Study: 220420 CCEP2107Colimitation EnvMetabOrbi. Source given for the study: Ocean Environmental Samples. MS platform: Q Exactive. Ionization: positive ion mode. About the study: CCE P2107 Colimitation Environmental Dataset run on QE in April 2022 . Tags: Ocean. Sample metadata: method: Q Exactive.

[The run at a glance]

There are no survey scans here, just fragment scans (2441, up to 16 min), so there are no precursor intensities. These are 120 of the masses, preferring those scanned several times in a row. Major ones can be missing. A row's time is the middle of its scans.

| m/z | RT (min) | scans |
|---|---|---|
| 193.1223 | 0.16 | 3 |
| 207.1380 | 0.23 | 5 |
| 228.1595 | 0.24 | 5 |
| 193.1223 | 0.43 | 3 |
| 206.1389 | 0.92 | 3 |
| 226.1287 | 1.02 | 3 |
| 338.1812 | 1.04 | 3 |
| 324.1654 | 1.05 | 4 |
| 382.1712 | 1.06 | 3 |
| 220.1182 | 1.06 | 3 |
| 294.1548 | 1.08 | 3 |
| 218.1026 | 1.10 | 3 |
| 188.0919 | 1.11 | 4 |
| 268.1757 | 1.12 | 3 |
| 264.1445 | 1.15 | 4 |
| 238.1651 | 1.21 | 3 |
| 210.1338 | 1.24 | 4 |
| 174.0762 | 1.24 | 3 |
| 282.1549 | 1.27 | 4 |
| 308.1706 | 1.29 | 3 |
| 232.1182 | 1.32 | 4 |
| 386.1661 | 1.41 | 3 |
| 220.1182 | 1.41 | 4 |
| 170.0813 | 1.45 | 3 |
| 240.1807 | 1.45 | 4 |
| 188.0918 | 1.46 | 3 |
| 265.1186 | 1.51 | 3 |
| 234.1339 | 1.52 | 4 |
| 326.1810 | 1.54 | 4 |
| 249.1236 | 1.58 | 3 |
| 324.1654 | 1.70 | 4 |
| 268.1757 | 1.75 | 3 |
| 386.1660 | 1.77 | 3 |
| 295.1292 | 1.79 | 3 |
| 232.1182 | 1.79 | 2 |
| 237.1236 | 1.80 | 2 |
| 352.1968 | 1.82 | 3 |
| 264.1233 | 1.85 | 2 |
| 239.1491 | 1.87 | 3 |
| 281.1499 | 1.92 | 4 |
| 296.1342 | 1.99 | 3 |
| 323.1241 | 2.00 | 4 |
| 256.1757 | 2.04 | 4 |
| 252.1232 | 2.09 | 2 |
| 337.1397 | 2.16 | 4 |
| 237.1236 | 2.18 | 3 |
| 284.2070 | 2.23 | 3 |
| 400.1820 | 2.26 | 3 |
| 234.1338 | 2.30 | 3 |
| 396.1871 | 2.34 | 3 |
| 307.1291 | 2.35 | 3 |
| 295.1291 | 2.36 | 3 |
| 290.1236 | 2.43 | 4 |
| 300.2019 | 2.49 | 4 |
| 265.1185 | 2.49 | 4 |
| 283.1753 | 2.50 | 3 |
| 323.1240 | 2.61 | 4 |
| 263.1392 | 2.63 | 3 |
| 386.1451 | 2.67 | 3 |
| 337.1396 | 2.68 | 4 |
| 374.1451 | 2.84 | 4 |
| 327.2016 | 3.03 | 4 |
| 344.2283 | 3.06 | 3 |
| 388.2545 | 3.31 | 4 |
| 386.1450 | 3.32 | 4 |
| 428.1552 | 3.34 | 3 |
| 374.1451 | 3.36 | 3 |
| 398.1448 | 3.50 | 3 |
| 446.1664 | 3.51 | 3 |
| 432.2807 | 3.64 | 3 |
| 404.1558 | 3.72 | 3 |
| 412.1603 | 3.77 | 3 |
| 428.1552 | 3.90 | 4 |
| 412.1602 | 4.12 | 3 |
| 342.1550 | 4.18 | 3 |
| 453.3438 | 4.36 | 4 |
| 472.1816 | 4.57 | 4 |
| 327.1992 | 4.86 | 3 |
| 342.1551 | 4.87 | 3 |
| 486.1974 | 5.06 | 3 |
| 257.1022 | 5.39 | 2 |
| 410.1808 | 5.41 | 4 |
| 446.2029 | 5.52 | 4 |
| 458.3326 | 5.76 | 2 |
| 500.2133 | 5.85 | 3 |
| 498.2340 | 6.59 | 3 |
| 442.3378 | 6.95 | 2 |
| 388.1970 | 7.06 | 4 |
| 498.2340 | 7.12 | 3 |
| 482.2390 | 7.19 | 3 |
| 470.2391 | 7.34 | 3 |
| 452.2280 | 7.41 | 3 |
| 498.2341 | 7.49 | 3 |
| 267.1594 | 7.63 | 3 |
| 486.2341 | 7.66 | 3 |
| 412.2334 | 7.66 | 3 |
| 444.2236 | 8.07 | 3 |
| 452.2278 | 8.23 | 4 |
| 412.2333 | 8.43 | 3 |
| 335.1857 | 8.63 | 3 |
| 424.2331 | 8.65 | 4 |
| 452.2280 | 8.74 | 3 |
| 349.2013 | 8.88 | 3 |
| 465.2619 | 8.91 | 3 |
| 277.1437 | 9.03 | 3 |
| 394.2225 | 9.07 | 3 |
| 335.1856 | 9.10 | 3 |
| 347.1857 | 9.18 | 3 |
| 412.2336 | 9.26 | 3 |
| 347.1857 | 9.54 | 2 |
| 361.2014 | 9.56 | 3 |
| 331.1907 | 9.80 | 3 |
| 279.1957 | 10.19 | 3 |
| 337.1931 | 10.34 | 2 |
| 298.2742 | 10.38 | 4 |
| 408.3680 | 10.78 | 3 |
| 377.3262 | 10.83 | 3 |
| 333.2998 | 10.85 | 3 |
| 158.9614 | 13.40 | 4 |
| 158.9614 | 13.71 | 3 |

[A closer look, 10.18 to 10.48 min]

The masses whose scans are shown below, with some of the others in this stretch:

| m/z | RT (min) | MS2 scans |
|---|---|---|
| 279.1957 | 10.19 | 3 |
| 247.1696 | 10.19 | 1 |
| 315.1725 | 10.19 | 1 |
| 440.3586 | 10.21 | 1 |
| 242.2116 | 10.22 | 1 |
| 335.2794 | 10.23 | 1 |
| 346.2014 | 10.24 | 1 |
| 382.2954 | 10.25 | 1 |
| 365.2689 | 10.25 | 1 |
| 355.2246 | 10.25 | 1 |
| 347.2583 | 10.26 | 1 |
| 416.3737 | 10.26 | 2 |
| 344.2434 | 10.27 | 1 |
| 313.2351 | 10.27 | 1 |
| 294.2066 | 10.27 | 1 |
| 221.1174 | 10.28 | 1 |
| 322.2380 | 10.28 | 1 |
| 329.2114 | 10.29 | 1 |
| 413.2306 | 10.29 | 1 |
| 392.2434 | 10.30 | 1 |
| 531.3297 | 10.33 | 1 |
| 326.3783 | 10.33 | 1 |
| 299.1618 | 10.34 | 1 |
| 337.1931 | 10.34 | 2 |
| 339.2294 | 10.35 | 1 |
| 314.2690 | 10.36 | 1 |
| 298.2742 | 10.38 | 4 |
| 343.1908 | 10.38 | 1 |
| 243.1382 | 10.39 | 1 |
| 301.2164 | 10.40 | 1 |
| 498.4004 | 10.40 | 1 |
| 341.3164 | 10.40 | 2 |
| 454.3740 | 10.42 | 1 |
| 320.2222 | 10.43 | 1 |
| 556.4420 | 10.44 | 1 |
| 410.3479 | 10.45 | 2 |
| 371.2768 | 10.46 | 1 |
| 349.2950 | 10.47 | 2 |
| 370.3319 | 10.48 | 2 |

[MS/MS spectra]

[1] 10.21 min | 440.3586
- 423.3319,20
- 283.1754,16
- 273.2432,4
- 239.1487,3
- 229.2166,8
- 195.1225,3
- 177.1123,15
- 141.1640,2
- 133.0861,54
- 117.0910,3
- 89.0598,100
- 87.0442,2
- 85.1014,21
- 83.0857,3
Ion C22H50NO7+, likely [M+NH4]+ of C22H46O7; structure open.
Peak assignments:
  85.1014 C6H13+
  89.0598 C4H9O2+
  133.0861 C6H13O3+
  177.1123 C8H17O4+
  229.2166 C14H29O2+
  283.1754 C12H27O7+
  423.3319 C22H47O7+ loss of NH3
Candidates for C22H46O7 [M+NH4]+, with the chance of each:
  CCCCCCCCCCOCCOCCOCCOCCOCCOCCO: 0.44
  CC(C)CCCCCCCOCCOCCOCCOCCOCCOCCO: 0.05
  not listed: 0.51

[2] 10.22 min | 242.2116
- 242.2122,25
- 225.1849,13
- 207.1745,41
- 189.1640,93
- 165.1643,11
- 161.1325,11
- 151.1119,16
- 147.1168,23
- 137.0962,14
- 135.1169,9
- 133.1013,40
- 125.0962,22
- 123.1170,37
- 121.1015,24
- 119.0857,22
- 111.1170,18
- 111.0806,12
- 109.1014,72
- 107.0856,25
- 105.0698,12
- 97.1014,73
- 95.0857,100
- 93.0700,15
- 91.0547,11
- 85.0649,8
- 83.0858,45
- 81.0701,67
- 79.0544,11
The ion is C14H28NO2+.
Peak assignments:
  79.0544 C6H7+
  81.0701 C6H9+
  83.0858 C6H11+
  85.0649 C5H9O+
  91.0547 C7H7+
  93.0700 C7H9+
  95.0857 C7H11+
  97.1014 C7H13+
  105.0698 C8H9+
  107.0856 C8H11+
  109.1014 C8H13+
  111.0806 C7H11O+
  111.1170 C8H15+
  119.0857 C9H11+
  121.1015 C9H13+
  123.1170 C9H15+
  125.0962 C8H13O+
  133.1013 C10H13+
  147.1168 C11H15+
  161.1325 C12H17+
  165.1643 C12H21+ loss of C2H7NO2
  189.1640 C14H21+ loss of 2 H2O + NH3
  207.1745 C14H23O+ loss of H2O + NH3
  225.1849 C14H25O2+ loss of NH3
  242.2122 precursor

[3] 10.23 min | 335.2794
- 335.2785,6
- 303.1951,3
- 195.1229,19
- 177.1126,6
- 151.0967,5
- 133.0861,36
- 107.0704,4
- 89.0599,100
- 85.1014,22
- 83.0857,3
Ion C18H39O5+, likely [M+H]+ of C18H38O5; structure open.
Peak assignments:
  85.1014 C6H13+
  107.0704 C4H11O3+
  151.0967 C6H15O4+
  195.1229 C8H19O5+
  335.2785 precursor

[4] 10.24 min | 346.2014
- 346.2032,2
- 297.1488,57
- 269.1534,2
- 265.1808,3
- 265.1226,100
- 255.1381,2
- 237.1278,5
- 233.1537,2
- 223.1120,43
Best ion formula, uncertain: C20H28NO4+.
Peak assignments:
  237.1278 C17H17O+
  265.1226 C18H17O2+
  297.1488 C19H21O3+
  346.2032 precursor

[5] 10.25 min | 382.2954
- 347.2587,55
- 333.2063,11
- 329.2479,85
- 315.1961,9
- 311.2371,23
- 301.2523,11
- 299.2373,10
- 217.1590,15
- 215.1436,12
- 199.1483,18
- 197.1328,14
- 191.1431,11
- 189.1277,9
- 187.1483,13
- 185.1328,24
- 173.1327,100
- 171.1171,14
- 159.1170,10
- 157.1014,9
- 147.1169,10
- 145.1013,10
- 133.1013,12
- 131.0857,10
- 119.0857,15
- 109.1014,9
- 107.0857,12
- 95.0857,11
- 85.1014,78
The ion is C22H40NO4+.
Peak assignments:
  85.1014 C6H13+
  95.0857 C7H11+
  107.0857 C8H11+
  109.1014 C8H13+
  119.0857 C9H11+
  131.0857 C10H11+
  133.1013 C10H13+
  145.1013 C11H13+
  147.1169 C11H15+
  157.1014 C12H13+
  159.1170 C12H15+
  171.1171 C13H15+
  173.1327 C13H17+
  185.1328 C14H17+
  187.1483 C14H19+
  189.1277 C13H17O+
  191.1431 C13H19O+
  197.1328 C15H17+
  199.1483 C15H19+
  299.2373 C21H31O+
  301.2523 C21H33O+
  311.2371 C22H31O+
  329.2479 C22H33O2+ loss of 2 H2O + NH3
  347.2587 C22H35O3+ loss of H2O + NH3

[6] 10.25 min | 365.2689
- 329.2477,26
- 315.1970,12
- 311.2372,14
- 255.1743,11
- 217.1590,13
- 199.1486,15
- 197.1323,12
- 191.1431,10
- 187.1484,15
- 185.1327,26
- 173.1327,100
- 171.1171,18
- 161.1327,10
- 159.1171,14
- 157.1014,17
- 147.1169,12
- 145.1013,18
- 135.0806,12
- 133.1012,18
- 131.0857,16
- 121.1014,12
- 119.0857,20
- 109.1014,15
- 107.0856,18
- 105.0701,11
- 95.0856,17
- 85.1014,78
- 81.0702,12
The ion is C22H37O4+.
Peak assignments:
  81.0702 C6H9+
  85.1014 C6H13+
  95.0856 C7H11+
  105.0701 C8H9+
  107.0856 C8H11+
  109.1014 C8H13+
  119.0857 C9H11+
  121.1014 C9H13+
  131.0857 C10H11+
  133.1012 C10H13+
  135.0806 C9H11O+
  145.1013 C11H13+
  147.1169 C11H15+
  157.1014 C12H13+
  159.1171 C12H15+
  161.1327 C12H17+
  171.1171 C13H15+
  173.1327 C13H17+
  185.1327 C14H17+
  187.1484 C14H19+
  191.1431 C13H19O+
  197.1323 C15H17+
  199.1486 C15H19+
  217.1590 C15H21O+
  311.2372 C22H31O+ loss of 3 H2O
  329.2477 C22H33O2+ loss of 2 H2O

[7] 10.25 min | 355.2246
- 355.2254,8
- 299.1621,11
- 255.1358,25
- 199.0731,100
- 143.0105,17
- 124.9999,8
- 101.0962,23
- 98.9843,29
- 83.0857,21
Ion C16H36O6P+, likely [M+H]+ of C16H35O6P; structure open.
Peak assignments:
  83.0857 C6H11+
  98.9843 H4O4P+
  101.0962 C6H13O+
  124.9999 C2H6O4P+
  143.0105 C2H8O5P+
  199.0731 C6H16O5P+
  255.1358 C10H24O5P+
  299.1621 C12H28O6P+ loss of C4H8
  355.2254 precursor
Candidates for C16H35O6P [M+H]+, with the chance of each:
  CCCCOCCOP(=O)(OCCCC)OCCOCCCC (in silico): 0.22
  not listed: 0.78

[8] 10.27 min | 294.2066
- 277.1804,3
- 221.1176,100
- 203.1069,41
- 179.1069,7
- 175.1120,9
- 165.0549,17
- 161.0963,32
The ion is C17H28NO3+.
Peak assignments:
  161.0963 C11H13O+
  165.0549 C9H9O3+
  175.1120 C12H15O+
  179.1069 C11H15O2+
  221.1176 C13H17O3+ loss of C4H11N

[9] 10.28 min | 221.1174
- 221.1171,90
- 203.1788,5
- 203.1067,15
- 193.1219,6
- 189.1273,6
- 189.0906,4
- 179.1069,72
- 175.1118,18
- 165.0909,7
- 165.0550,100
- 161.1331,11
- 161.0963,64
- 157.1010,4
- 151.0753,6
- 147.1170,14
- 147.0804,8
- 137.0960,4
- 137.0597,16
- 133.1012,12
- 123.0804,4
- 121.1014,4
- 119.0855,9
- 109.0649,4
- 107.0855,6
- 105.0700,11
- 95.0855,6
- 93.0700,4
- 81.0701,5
The ion is C13H17O3+.
Peak assignments:
  81.0701 C6H9+
  93.0700 C7H9+
  95.0855 C7H11+
  105.0700 C8H9+
  107.0855 C8H11+
  109.0649 C7H9O+
  119.0855 C9H11+
  121.1014 C9H13+
  133.1012 C10H13+ loss of C3H4O3
  137.0597 C8H9O2+ loss of C5H8O
  137.0960 C9H13O+ loss of C4H4O2
  147.0804 C10H11O+ loss of C3H6O2
  147.1170 C11H15+ loss of C2H2O3
  151.0753 C9H11O2+ loss of C4H6O
  161.0963 C11H13O+ loss of C2H4O2
  165.0550 C9H9O3+ loss of C4H8
  165.0909 C10H13O2+ loss of C3H4O
  175.1118 C12H15O+ loss of CH2O2
  179.1069 C11H15O2+ loss of C2H2O
  189.0906 C12H13O2+ loss of CH4O
  193.1219 C12H17O2+ loss of CO
  203.1067 C13H15O2+ loss of H2O
  221.1171 precursor

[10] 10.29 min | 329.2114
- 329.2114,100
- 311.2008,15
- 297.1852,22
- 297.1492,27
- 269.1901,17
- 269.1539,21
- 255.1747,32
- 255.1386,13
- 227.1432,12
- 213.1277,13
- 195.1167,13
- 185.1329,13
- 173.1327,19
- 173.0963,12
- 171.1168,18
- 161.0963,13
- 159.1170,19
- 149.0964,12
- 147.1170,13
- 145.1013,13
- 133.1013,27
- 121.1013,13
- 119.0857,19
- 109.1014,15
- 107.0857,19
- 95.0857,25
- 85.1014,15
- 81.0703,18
The ion is C21H29O3+.
Peak assignments:
  81.0703 C6H9+
  85.1014 C6H13+
  95.0857 C7H11+
  107.0857 C8H11+
  109.1014 C8H13+
  119.0857 C9H11+
  121.1013 C9H13+
  133.1013 C10H13+
  145.1013 C11H13+
  147.1170 C11H15+
  149.0964 C10H13O+
  159.1170 C12H15+
  161.0963 C11H13O+
  171.1168 C13H15+
  173.0963 C12H13O+
  173.1327 C13H17+
  185.1329 C14H17+
  195.1167 C15H15+
  213.1277 C15H17O+
  227.1432 C16H19O+
  255.1386 C17H19O2+ loss of C4H10O
  255.1747 C18H23O+ loss of C3H6O2
  269.1539 C18H21O2+ loss of C3H8O
  269.1901 C19H25O+ loss of C2H4O2
  297.1852 C20H25O2+ loss of CH4O
  311.2008 C21H27O2+ loss of H2O
  329.2114 precursor

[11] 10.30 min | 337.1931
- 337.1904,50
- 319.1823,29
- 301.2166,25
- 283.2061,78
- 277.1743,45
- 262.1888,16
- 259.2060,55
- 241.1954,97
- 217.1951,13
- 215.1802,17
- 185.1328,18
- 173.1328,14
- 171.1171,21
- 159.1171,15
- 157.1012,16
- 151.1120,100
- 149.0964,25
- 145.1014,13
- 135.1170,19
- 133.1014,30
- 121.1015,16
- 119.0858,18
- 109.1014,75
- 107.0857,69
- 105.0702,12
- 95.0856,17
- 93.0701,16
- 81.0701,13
Losses from the precursor: H2O to 319.1823, HCl to 301.2166. By mass alone: 173.1328 C13H17+, 171.1171 C13H15+, 159.1171 C12H15+, 157.1012 C12H13+, 151.1120 C10H15O+, 149.0964 C10H13O+, 145.1014 C11H13+, 135.1170 C10H15+, 133.1014 C10H13+, 121.1015 C9H13+, 119.0858 C9H11+, 109.1014 C8H13+, 107.0857 C8H11+, 105.0702 C8H9+, 95.0856 C7H11+, 93.0701 C7H9+, 81.0701 C6H9+. Ranked ion formulas (unconfirmed): C20H30ClO2+, score 0.38. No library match.

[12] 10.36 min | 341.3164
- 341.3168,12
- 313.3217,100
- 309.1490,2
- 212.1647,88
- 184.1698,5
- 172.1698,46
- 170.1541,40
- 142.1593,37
Ion C20H41N2O2+, likely [M+H]+ of C20H40N2O2; structure open.
Peak assignments:
  142.1593 C9H20N+
  170.1541 C10H20NO+
  172.1698 C10H22NO+
  184.1698 C11H22NO+
  212.1647 C12H22NO2+
  313.3217 C19H41N2O+ loss of CO
  341.3168 precursor

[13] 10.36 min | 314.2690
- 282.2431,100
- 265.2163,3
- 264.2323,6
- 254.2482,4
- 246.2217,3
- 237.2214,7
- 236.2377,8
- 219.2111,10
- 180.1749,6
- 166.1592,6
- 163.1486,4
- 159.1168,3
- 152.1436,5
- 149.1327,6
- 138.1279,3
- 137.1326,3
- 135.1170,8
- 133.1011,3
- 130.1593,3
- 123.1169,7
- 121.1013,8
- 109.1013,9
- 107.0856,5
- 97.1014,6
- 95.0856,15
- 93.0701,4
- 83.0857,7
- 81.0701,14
Ion C18H36NO3+, likely [M+H]+ of C18H35NO3; structure open.
Peak assignments:
  81.0701 C6H9+
  83.0857 C6H11+
  95.0856 C7H11+
  97.1014 C7H13+
  107.0856 C8H11+
  109.1013 C8H13+
  121.1013 C9H13+
  123.1169 C9H15+
  135.1170 C10H15+
  149.1327 C11H17+
  152.1436 C10H18N+
  166.1592 C11H20N+
  180.1749 C12H22N+
  219.2111 C16H27+
  236.2377 C16H30N+ loss of C2H6O3
  237.2214 C16H29O+ loss of C2H7NO2
  254.2482 C16H32NO+ loss of C2H4O2
  264.2323 C17H30NO+
  282.2431 C17H32NO2+ loss of CH4O

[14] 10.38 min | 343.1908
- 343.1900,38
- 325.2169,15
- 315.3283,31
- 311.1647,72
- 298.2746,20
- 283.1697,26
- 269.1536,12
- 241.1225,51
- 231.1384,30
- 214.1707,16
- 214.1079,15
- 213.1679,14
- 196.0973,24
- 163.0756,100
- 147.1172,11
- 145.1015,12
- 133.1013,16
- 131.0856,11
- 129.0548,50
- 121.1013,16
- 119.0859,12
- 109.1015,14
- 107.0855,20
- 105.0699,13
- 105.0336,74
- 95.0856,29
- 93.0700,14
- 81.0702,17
The ion is C21H27O4+.
Peak assignments:
  81.0702 C6H9+
  93.0700 C7H9+
  95.0856 C7H11+
  105.0336 C7H5O+
  105.0699 C8H9+
  107.0855 C8H11+
  109.1015 C8H13+
  119.0859 C9H11+
  121.1013 C9H13+
  129.0548 C6H9O3+
  131.0856 C10H11+
  133.1013 C10H13+
  145.1015 C11H13+
  147.1172 C11H15+
  163.0756 C10H11O2+
  231.1384 C15H19O2+
  241.1225 C16H17O2+
  269.1536 C18H21O2+ loss of C3H6O2
  283.1697 C19H23O2+ loss of C2H4O2
  311.1647 C20H23O3+ loss of CH4O
  343.1900 precursor

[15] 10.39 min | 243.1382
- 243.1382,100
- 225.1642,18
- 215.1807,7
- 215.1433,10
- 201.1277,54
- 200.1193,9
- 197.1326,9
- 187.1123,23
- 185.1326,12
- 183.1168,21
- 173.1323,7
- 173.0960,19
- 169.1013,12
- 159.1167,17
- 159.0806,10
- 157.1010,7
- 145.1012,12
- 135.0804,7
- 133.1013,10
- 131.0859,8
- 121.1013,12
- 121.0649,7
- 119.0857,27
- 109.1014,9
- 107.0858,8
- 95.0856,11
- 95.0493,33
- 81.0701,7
The ion is C16H19O2+.
Peak assignments:
  81.0701 C6H9+
  95.0493 C6H7O+
  95.0856 C7H11+
  107.0858 C8H11+
  109.1014 C8H13+
  119.0857 C9H11+
  121.0649 C8H9O+
  121.1013 C9H13+
  131.0859 C10H11+
  133.1013 C10H13+
  135.0804 C9H11O+
  145.1012 C11H13+ loss of C5H6O2
  157.1010 C12H13+ loss of C4H6O2
  159.0806 C11H11O+ loss of C5H8O
  159.1167 C12H15+ loss of C4H4O2
  169.1013 C13H13+ loss of C3H6O2
  173.0960 C12H13O+ loss of C4H6O
  173.1323 C13H17+ loss of C3H2O2
  183.1168 C14H15+ loss of C2H4O2
  185.1326 C14H17+ loss of C2H2O2
  187.1123 C13H15O+ loss of C3H4O
  197.1326 C15H17+ loss of CH2O2
  200.1193 C14H16O+•
  201.1277 C14H17O+ loss of C2H2O
  215.1433 C15H19O+ loss of CO
  243.1382 precursor

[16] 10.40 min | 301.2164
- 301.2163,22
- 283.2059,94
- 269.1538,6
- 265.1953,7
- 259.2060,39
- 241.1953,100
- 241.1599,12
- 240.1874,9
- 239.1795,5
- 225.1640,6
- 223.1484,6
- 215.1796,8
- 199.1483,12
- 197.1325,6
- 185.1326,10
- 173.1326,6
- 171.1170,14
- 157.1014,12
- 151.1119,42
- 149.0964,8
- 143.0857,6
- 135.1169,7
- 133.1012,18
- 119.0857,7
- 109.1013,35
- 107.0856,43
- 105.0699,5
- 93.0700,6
The ion is C20H29O2+.
Peak assignments:
  93.0700 C7H9+
  105.0699 C8H9+
  107.0856 C8H11+
  109.1013 C8H13+
  119.0857 C9H11+
  133.1012 C10H13+
  135.1169 C10H15+
  143.0857 C11H11+
  149.0964 C10H13O+
  151.1119 C10H15O+
  157.1014 C12H13+
  171.1170 C13H15+
  173.1326 C13H17+
  185.1326 C14H17+
  197.1325 C15H17+
  199.1483 C15H19+
  215.1796 C16H23+ loss of C4H6O2
  223.1484 C17H19+
  225.1640 C17H21+ loss of C3H8O2
  239.1795 C18H23+ loss of C2H6O2
  241.1599 C17H21O+ loss of C3H8O
  241.1953 C18H25+ loss of C2H4O2
  259.2060 C18H27O+ loss of C2H2O
  265.1953 C20H25+ loss of 2 H2O
  283.2059 C20H27O+ loss of H2O
  301.2163 precursor

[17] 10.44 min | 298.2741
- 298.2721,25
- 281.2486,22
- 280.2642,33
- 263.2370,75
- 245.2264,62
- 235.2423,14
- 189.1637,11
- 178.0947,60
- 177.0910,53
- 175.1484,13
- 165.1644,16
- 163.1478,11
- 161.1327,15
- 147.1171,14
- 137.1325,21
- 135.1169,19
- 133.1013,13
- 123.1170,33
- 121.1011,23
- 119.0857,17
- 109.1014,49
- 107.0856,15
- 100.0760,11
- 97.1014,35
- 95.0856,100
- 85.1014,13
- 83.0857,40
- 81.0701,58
The ion is C18H36NO2+. Likely class: Fatty Acyls.
Peak assignments:
  81.0701 C6H9+
  83.0857 C6H11+
  85.1014 C6H13+
  95.0856 C7H11+
  97.1014 C7H13+
  100.0760 C5H10NO+
  107.0856 C8H11+
  109.1014 C8H13+
  119.0857 C9H11+
  121.1011 C9H13+
  123.1170 C9H15+
  133.1013 C10H13+
  135.1169 C10H15+
  137.1325 C10H17+
  147.1171 C11H15+
  161.1327 C12H17+
  163.1478 C12H19+
  165.1644 C12H21+
  235.2423 C17H31+ loss of CH5NO2
  245.2264 C18H29+ loss of 2 H2O + NH3
  263.2370 C18H31O+ loss of H2O + NH3
  280.2642 C18H34NO+ loss of H2O
  281.2486 C18H33O2+ loss of NH3
  298.2721 precursor

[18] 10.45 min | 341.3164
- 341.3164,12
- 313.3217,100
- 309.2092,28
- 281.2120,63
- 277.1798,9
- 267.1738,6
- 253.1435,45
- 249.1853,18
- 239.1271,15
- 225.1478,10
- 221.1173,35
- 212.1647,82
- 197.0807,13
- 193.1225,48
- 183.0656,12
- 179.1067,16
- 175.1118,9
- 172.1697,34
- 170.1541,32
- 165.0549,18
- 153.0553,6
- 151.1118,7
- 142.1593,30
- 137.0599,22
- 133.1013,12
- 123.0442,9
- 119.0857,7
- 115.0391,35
Ion C20H41N2O2+, likely [M+H]+ of C20H40N2O2; structure open.

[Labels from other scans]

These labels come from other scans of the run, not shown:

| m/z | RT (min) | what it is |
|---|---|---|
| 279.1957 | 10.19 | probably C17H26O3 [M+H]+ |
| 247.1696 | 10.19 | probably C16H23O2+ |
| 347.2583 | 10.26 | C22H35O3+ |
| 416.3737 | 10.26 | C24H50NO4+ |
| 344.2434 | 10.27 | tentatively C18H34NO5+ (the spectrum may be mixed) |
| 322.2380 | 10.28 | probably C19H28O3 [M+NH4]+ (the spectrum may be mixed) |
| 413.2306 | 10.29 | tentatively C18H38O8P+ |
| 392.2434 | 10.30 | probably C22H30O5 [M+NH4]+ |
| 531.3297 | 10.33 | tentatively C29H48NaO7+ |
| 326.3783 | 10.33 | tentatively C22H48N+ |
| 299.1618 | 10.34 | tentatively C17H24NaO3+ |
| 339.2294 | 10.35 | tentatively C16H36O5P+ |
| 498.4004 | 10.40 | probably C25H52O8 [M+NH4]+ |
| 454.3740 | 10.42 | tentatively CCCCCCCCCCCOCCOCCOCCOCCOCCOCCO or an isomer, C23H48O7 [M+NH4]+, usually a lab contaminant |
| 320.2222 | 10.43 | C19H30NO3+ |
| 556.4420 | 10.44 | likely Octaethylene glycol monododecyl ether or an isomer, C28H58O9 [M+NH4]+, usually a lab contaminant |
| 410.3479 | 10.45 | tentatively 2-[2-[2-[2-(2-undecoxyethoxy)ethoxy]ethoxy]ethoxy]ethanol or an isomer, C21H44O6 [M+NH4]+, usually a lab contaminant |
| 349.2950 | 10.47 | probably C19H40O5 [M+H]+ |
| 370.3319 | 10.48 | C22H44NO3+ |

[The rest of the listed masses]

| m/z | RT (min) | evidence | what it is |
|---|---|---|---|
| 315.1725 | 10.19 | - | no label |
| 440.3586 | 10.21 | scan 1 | probably C22H46O7 [M+NH4]+ |
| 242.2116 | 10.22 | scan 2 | C14H28NO2+ |
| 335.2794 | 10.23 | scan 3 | probably C18H38O5 [M+H]+ |
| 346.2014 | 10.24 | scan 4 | tentatively C20H28NO4+ |
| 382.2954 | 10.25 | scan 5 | C22H40NO4+ |
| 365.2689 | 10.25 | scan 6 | C22H37O4+ |
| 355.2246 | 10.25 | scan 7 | probably C16H35O6P [M+H]+ |
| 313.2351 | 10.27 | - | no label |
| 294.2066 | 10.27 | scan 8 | C17H28NO3+ |
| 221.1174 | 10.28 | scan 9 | C13H17O3+ |
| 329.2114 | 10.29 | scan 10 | C21H29O3+ |
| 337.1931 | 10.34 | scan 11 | no label |
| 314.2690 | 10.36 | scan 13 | probably C18H35NO3 [M+H]+ |
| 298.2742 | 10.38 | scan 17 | C18H36NO2+ |
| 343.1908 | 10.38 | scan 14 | C21H27O4+ |
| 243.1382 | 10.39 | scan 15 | C16H19O2+ |
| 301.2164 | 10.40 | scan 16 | C20H29O2+ |
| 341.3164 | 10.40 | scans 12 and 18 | probably C20H40N2O2 [M+H]+ |
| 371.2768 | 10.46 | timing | probably [M+Na]+ of the molecule that gives 349.2950 (C19H40O5) |

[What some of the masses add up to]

- At 10.47 min, 2 masses probably come from one molecule, C19H40O5: 349.2950 [M+H]+ and 371.2768 [M+Na]+.